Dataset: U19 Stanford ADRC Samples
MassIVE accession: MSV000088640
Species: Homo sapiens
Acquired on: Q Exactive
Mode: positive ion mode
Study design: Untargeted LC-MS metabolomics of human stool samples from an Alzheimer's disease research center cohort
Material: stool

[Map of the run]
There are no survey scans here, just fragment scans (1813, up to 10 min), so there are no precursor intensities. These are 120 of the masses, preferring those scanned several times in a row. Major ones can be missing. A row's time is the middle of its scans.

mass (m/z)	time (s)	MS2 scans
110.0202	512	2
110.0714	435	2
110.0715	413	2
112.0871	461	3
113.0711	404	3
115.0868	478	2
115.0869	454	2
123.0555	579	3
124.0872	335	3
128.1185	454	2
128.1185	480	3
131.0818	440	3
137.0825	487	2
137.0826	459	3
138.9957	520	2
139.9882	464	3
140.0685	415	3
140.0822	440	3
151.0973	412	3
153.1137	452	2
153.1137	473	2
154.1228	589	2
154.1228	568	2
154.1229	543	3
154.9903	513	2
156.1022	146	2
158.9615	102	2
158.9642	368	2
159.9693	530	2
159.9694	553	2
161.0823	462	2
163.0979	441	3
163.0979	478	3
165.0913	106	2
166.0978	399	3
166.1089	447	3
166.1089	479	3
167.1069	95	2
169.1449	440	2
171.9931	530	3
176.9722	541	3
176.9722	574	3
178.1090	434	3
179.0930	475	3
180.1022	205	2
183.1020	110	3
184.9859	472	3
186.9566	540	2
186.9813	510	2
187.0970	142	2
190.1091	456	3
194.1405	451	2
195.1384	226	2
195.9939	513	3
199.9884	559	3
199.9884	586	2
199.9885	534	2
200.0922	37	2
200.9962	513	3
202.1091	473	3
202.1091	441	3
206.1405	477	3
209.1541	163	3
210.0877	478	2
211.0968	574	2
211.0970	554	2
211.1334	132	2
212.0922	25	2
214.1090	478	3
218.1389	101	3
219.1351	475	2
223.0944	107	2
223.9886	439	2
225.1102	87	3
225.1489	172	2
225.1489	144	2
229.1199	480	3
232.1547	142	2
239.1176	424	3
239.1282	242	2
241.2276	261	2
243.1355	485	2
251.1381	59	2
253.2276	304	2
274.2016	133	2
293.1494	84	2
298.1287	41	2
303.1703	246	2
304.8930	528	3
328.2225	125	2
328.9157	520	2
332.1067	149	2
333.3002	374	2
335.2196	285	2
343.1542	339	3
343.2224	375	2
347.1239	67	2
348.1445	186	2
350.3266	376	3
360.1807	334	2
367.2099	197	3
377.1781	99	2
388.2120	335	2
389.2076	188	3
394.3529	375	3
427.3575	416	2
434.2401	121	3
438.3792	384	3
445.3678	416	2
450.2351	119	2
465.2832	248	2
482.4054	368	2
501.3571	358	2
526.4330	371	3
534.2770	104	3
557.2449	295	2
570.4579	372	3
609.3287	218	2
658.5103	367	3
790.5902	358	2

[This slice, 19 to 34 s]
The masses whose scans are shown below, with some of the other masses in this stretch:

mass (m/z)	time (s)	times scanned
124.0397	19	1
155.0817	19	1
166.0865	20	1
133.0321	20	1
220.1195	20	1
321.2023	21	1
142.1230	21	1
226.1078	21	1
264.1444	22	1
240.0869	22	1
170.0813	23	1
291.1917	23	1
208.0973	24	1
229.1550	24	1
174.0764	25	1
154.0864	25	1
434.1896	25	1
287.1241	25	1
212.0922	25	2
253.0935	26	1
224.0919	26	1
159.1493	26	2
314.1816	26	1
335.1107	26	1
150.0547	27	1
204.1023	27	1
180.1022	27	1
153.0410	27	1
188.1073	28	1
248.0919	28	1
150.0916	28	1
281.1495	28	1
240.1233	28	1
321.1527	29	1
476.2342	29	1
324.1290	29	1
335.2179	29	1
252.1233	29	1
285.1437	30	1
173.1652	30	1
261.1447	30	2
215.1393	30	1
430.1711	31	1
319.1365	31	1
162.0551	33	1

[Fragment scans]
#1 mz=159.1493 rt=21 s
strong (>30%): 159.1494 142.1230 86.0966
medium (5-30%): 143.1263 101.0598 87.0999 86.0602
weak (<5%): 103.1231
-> C8H18N2O, seen as [M+H]+. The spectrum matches C3:0 Cadaverine, CCC(=O)NCCCCCN (MSI level 2).
Annotated peaks:
  86.0602: C4H8NO+ (loss of C4H11N)
  86.0966: C5H12N+ (loss of C3H7NO)
  103.1231: C5H15N2+ (loss of C3H4O)
  142.1230: C8H16NO+ (loss of NH3)
  159.1494: C8H19N2O+ precursor

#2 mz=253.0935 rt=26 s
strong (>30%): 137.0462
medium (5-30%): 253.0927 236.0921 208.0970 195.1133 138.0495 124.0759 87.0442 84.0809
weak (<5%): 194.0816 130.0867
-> [M+H]+ of C10H12N4O4; a weak lead is Deoxyinosine, O=c1[nH]cnc2c1ncn2C1CC(O)C(CO)O1 or something close to it.
Annotated peaks:
  84.0809: C5H10N+
  87.0442: C4H7O2+
  124.0759: C7H10NO+
  137.0462: C5H5N4O+
  253.0927: C10H13N4O4+ precursor
Candidates for C10H12N4O4 [M+H]+, with the chance of each:
  0.35 Deoxyinosine, O=c1[nH]cnc2c1ncn2C1CC(O)C(CO)O1
  0.65 something else

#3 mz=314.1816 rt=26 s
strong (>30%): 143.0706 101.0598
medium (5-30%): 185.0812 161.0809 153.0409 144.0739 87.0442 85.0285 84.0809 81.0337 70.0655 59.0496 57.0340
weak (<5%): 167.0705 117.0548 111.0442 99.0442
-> C12H28NO8+; most likely C12H24O8 as [M+NH4]+. No structure assigned.
Annotated peaks:
  57.0340: C3H5O+
  59.0496: C3H7O+
  81.0337: C5H5O+
  85.0285: C4H5O2+
  87.0442: C4H7O2+
  99.0442: C5H7O2+
  101.0598: C5H9O2+
  111.0442: C6H7O2+
  117.0548: C5H9O3+
  143.0706: C7H11O3+
  161.0809: C7H13O4+
  167.0705: C9H11O3+
  185.0812: C9H13O4+

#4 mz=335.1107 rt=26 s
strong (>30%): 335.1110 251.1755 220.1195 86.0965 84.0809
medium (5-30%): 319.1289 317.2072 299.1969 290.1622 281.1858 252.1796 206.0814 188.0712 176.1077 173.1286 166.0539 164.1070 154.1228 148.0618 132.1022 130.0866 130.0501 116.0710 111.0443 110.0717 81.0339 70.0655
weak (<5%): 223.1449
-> Comes out with scan 3, and the two masses fit one molecule, C12H24O8, as [M+NH4]+ there and [M+K]+ here. Going by this scan only: By mass alone: 154.1228 C9H16NO+, 132.1022 C6H14NO2+, 130.0866 C6H12NO2+, 130.0501 C5H8NO3+, 116.0710 C5H10NO2+, 111.0443 C6H7O2+, 86.0965 C5H12N+, 84.0809 C5H10N+, 81.0339 C5H5O+, 70.0655 C4H8N+.

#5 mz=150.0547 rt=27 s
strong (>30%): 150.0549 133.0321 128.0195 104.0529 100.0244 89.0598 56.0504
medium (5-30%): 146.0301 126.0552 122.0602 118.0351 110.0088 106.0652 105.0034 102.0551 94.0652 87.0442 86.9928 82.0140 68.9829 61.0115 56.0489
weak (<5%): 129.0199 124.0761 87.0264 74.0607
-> Best ion formula, uncertain: C8H8NO2+. The call may need more than this one scan.

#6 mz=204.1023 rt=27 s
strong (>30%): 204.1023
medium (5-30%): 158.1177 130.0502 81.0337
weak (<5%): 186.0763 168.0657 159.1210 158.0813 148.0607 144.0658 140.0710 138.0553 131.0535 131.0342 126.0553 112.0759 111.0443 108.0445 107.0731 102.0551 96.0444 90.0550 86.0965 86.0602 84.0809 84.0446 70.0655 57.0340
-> Best ion formula, uncertain: C12H14NO2+. This ion alone may not settle the call.

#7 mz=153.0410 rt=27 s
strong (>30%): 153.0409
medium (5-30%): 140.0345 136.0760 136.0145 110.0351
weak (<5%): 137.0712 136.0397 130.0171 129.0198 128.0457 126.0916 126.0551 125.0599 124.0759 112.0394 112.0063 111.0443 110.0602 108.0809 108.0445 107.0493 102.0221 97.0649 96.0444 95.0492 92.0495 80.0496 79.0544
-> [M+H]+ of C5H4N4O2; best candidate, uncertain: Oxypurinol, O=c1nc2[nH][nH]cc-2c(=O)[nH]1.

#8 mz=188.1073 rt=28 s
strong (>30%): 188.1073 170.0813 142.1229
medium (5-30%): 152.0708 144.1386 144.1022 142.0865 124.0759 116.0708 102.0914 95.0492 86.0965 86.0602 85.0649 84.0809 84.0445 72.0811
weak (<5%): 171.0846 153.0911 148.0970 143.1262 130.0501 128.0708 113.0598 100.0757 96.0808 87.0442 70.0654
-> By mass alone: 96.0808 C6H10N+, 84.0445 C4H6NO+, 70.0654 C4H8N+.

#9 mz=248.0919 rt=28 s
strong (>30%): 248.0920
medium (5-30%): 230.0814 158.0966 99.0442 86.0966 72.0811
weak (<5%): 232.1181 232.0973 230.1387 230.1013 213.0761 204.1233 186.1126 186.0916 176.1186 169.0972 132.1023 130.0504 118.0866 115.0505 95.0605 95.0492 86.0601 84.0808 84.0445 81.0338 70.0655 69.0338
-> Best ion formula, uncertain: C13H14NO4+. This scan alone may not settle the call.

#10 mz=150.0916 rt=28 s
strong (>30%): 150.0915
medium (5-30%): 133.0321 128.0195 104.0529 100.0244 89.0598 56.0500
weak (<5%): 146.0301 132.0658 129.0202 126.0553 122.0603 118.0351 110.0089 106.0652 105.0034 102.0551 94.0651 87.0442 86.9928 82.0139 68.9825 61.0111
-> Best ion formula, uncertain: C9H12NO+. This scan alone may not settle the call.

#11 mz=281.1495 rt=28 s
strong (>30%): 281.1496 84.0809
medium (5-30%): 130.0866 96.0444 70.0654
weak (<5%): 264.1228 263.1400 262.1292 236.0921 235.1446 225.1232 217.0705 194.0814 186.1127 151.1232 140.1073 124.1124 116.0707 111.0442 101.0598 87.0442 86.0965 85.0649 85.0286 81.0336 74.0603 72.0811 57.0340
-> Best ion formula, uncertain: C14H21N2O4+.
Annotated peaks:
  57.0340: C3H5O+
  70.0654: C4H8N+
  72.0811: C4H10N+
  74.0603: C3H8NO+
  81.0336: C5H5O+
  84.0809: C5H10N+
  85.0286: C4H5O2+
  85.0649: C5H9O+
  86.0965: C5H12N+
  87.0442: C4H7O2+
  96.0444: C5H6NO+
  101.0598: C5H9O2+
  111.0442: C6H7O2+
  116.0707: C5H10NO2+
  124.1124: C8H14N+
  130.0866: C6H12NO2+
  140.1073: C8H14NO+
  151.1232: C9H15N2+
  186.1127: C9H16NO3+ (loss of C5H5NO)
  194.0814: C10H12NO3+ (loss of C4H9NO)
  225.1232: C11H17N2O3+ (loss of C3H4O)
  235.1446: C13H19N2O2+ (loss of CH2O2)
  236.0921: C12H14NO4+ (loss of C2H7N)
  263.1400: C14H19N2O3+ (loss of H2O)
  264.1228: C14H18NO4+ (loss of NH3)
  281.1496: C14H21N2O4+ precursor

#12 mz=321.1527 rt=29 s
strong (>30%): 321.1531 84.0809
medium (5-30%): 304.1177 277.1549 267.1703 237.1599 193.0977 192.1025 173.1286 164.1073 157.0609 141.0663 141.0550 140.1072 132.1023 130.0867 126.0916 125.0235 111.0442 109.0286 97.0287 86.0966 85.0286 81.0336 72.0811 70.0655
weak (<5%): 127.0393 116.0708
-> By mass alone: 164.1073 C10H14NO+, 157.0609 C6H9N2O3+, 141.0663 C6H9N2O2+, 141.0550 C7H9O3+, 140.1072 C8H14NO+, 132.1023 C6H14NO2+, 130.0867 C6H12NO2+, 127.0393 C6H7O3+, 126.0916 C7H12NO+, 125.0235 C6H5O3+, 116.0708 C5H10NO2+, 111.0442 C6H7O2+, 109.0286 C6H5O2+, 97.0287 C5H5O2+, 86.0966 C5H12N+, 85.0286 C4H5O2+, 84.0809 C5H10N+, 81.0336 C5H5O+, 72.0811 C4H10N+, 70.0655 C4H8N+.

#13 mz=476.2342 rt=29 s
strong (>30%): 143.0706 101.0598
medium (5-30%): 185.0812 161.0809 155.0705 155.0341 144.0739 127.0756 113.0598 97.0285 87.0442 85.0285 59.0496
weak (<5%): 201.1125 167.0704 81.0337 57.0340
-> C18H38NO13+; most likely C18H34O13 as [M+NH4]+. No structure assigned.
Annotated peaks:
  57.0340: C3H5O+
  59.0496: C3H7O+
  81.0337: C5H5O+
  85.0285: C4H5O2+
  87.0442: C4H7O2+
  97.0285: C5H5O2+
  101.0598: C5H9O2+
  113.0598: C6H9O2+
  127.0756: C7H11O2+
  143.0706: C7H11O3+
  155.0341: C7H7O4+
  155.0705: C8H11O3+
  161.0809: C7H13O4+
  167.0704: C9H11O3+
  185.0812: C9H13O4+
  201.1125: C10H17O4+

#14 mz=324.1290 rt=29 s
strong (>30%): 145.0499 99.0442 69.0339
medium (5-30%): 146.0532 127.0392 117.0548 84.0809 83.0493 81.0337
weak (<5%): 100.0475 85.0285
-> C12H22NO9+; most likely C12H18O9 as [M+NH4]+. No structure assigned.
Annotated peaks:
  69.0339: C4H5O+
  81.0337: C5H5O+
  83.0493: C5H7O+
  85.0285: C4H5O2+
  99.0442: C5H7O2+
  117.0548: C5H9O3+
  127.0392: C6H7O3+
  145.0499: C6H9O4+

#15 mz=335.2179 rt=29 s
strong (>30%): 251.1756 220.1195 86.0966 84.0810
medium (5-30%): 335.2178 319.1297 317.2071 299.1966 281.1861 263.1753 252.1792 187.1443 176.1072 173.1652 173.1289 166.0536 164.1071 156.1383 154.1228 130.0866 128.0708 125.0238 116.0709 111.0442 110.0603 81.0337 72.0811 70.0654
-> C15H31N2O6+; most likely C15H30N2O6 as [M+H]+. No structure assigned.
Annotated peaks:
  70.0654: C4H8N+
  72.0811: C4H10N+
  81.0337: C5H5O+
  84.0810: C5H10N+
  86.0966: C5H12N+
  110.0603: C6H8NO+
  111.0442: C6H7O2+
  116.0709: C5H10NO2+
  125.0238: C6H5O3+
  128.0708: C6H10NO2+
  130.0866: C6H12NO2+
  154.1228: C9H16NO+
  156.1383: C9H18NO+
  164.1071: C10H14NO+
  173.1289: C8H17N2O2+
  173.1652: C9H21N2O+
  176.1072: C11H14NO+
  187.1443: C9H19N2O2+
  220.1195: C9H18NO5+
  251.1756: C14H23N2O2+
  263.1753: C15H23N2O2+
  281.1861: C15H25N2O3+ (loss of 3 H2O)
  299.1966: C15H27N2O4+ (loss of 2 H2O)
  317.2071: C15H29N2O5+ (loss of H2O)
  335.2178: C15H31N2O6+ precursor
Candidates for C15H30N2O6 [M+H]+, with the chance of each:
  0.11 CCCC(=O)NCCCCCNCC(=O)C(O)C(O)C(O)CO (in silico)
  0.89 something else

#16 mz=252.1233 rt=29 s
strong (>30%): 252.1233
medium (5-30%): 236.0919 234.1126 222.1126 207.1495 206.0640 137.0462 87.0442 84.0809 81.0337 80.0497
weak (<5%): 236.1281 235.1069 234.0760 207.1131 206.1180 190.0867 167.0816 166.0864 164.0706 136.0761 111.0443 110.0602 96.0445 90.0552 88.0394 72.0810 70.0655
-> C13H18NO4+; most likely C13H17NO4 as [M+H]+. No structure assigned.
Annotated peaks:
  70.0655: C4H8N+
  72.0810: C4H10N+
  80.0497: C5H6N+
  81.0337: C5H5O+
  84.0809: C5H10N+
  87.0442: C4H7O2+
  88.0394: C3H6NO2+
  90.0552: C3H8NO2+
  96.0445: C5H6NO+
  110.0602: C6H8NO+
  111.0443: C6H7O2+
  136.0761: C8H10NO+
  164.0706: C9H10NO2+ (loss of C4H8O2)
  166.0864: C9H12NO2+ (loss of C4H6O2)
  190.0867: C11H12NO2+ (loss of C2H6O2)
  206.1180: C12H16NO2+ (loss of CH2O2)
  222.1126: C12H16NO3+ (loss of CH2O)
  234.1126: C13H16NO3+ (loss of H2O)
  236.0919: C12H14NO4+ (loss of CH4)
  252.1233: C13H18NO4+ precursor

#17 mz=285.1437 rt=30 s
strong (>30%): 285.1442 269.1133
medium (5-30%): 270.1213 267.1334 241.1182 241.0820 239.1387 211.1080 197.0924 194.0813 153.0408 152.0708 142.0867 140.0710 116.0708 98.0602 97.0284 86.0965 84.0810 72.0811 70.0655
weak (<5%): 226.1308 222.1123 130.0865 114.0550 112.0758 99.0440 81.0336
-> Likely Palythene, CC=CNC1=C(OC)C(=NCC(=O)O)CC(O)(CO)C1 (C13H20N2O5, [M+H]+). This scan alone may not settle the call.
Annotated peaks:
  70.0655: C4H8N+
  72.0811: C4H10N+
  81.0336: C5H5O+
  84.0810: C5H10N+
  86.0965: C5H12N+
  97.0284: C5H5O2+
  98.0602: C5H8NO+
  99.0440: C5H7O2+
  112.0758: C6H10NO+
  114.0550: C5H8NO2+
  116.0708: C5H10NO2+
  130.0865: C6H12NO2+
  140.0710: C7H10NO2+
  142.0867: C7H12NO2+
  152.0708: C8H10NO2+
  194.0813: C10H12NO3+ (loss of C3H9NO2)
  197.0924: C9H13N2O3+ (loss of C4H8O2)
  211.1080: C10H15N2O3+ (loss of C3H6O2)
  222.1123: C12H16NO3+ (loss of CH5NO2)
  226.1308: C11H18N2O3+•
  239.1387: C12H19N2O3+ (loss of CH2O2)
  241.0820: C10H13N2O5+ (loss of C3H8)
  241.1182: C11H17N2O4+ (loss of C2H4O)
  267.1334: C13H19N2O4+ (loss of H2O)
  269.1133: C12H17N2O5+ (loss of CH4)
  270.1213: C12H18N2O5+•
  285.1442: C13H21N2O5+ precursor
Candidates for C13H20N2O5 [M+H]+, with the chance of each:
  0.72 Palythene, CC=CNC1=C(OC)C(=NCC(=O)O)CC(O)(CO)C1
  0.28 something else

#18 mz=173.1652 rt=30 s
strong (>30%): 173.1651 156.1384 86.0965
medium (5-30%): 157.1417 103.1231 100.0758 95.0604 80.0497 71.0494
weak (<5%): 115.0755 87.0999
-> The ion is C9H21N2O+. Class: Carboximidic acids and derivatives.
Annotated peaks:
  71.0494: C4H7O+
  80.0497: C5H6N+
  86.0965: C5H12N+ (loss of C4H9NO)
  100.0758: C5H10NO+ (loss of C4H11N)
  103.1231: C5H15N2+ (loss of C4H6O)
  156.1384: C9H18NO+ (loss of NH3)
  173.1651: C9H21N2O+ precursor

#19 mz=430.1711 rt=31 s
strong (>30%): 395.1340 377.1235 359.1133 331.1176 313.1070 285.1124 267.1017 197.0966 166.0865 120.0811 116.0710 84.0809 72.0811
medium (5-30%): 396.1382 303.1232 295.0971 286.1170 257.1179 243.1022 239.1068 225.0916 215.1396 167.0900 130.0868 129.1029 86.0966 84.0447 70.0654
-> The ion is C19H28NO10+.
Annotated peaks:
  166.0865: C9H12NO2+
  197.0966: C14H13O+
  225.0916: C15H13O2+
  239.1068: C16H15O2+
  257.1179: C16H17O3+
  267.1017: C17H15O3+
  285.1124: C17H17O4+
  295.0971: C18H15O4+
  303.1232: C17H19O5+
  313.1070: C18H17O5+
  331.1176: C18H19O6+
  359.1133: C19H19O7+
  377.1235: C19H21O8+ (loss of 2 H2O + NH3)
  395.1340: C19H23O9+ (loss of H2O + NH3)

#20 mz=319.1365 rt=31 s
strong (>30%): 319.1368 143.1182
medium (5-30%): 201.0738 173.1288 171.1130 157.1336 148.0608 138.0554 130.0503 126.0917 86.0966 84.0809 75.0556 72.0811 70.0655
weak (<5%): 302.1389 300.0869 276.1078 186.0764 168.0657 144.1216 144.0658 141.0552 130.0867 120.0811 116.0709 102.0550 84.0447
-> Comes out with scan 3, and together they fit one molecule, C12H24O8, as [M+NH4]+ there and [M+Na]+ here. Without that clue: By mass alone: 173.1288 C8H17N2O2+, 144.0658 C6H10NO3+, 143.1182 C7H15N2O+, 141.0552 C7H9O3+, 138.0554 C7H8NO2+, 130.0867 C6H12NO2+, 130.0503 C5H8NO3+, 126.0917 C7H12NO+, 120.0811 C8H10N+, 116.0709 C5H10NO2+, 102.0550 C4H8NO2+, 86.0966 C5H12N+, 84.0809 C5H10N+, 84.0447 C4H6NO+, 75.0556 C2H7N2O+, 72.0811 C4H10N+, 70.0655 C4H8N+.

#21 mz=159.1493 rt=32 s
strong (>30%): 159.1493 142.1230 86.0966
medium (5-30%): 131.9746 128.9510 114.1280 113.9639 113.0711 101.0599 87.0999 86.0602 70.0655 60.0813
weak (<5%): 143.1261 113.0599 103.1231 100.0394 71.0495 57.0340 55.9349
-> C3:0 Cadaverine, CCC(=O)NCCCCCN; C8H18N2O, [M+H]+. No standard was run.
Annotated peaks:
  57.0340: C3H5O+
  60.0813: C3H10N+ (loss of C5H9NO)
  70.0655: C4H8N+ (loss of C4H11NO)
  71.0495: C4H7O+ (loss of C4H12N2)
  86.0602: C4H8NO+ (loss of C4H11N)
  86.0966: C5H12N+ (loss of C3H7NO)
  103.1231: C5H15N2+ (loss of C3H4O)
  114.1280: C7H16N+ (loss of CH3NO)
  142.1230: C8H16NO+ (loss of NH3)
  159.1493: C8H19N2O+ precursor
Candidates for C8H18N2O [M+H]+, with the chance of each:
  0.90 C3:0 Cadaverine, CCC(=O)NCCCCCN
  0.10 something else

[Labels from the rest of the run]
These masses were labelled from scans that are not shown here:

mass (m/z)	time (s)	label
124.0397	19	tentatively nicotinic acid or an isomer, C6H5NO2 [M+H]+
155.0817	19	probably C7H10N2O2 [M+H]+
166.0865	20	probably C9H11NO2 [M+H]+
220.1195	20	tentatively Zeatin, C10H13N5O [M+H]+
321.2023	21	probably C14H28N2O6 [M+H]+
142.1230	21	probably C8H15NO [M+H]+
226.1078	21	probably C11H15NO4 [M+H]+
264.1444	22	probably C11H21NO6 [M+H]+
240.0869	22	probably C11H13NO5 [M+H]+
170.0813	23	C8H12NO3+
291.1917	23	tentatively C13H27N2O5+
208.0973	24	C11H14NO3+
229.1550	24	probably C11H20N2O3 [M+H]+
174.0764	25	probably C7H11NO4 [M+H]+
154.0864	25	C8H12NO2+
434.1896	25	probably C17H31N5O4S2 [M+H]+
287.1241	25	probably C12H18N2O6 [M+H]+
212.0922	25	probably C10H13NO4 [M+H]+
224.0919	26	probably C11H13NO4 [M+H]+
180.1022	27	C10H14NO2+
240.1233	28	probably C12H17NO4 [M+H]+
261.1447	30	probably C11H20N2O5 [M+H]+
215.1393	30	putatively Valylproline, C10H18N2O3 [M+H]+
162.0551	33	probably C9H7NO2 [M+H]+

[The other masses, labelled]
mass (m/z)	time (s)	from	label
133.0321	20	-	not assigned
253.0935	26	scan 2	tentatively Deoxyinosine or an isomer, C10H12N4O4 [M+H]+
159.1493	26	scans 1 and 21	putatively C3:0 Cadaverine, C8H18N2O [M+H]+
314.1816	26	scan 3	probably C12H24O8 [M+NH4]+
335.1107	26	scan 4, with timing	probably [M+K]+ of the molecule that gives 314.1816 (C12H24O8)
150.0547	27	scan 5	tentatively C8H8NO2+
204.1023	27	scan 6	tentatively C12H14NO2+
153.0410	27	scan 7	tentatively Oxypurinol, C5H4N4O2 [M+H]+
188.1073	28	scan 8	not assigned
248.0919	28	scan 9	tentatively C13H14NO4+
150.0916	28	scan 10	tentatively C9H12NO+
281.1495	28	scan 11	tentatively C14H21N2O4+
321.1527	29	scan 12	not assigned
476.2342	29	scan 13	probably C18H34O13 [M+NH4]+
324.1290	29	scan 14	probably C12H18O9 [M+NH4]+
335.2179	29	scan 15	probably C15H30N2O6 [M+H]+
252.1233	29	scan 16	probably C13H17NO4 [M+H]+
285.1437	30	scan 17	likely Palythene, C13H20N2O5 [M+H]+
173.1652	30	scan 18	C9H21N2O+
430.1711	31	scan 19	C19H28NO10+
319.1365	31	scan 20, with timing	probably [M+Na]+ of the molecule that gives 314.1816 (C12H24O8)

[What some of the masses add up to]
- At 26 s, 3 masses probably come from one molecule, C12H24O8: 314.1816 [M+NH4]+, 319.1365 [M+Na]+ and 335.1107 [M+K]+.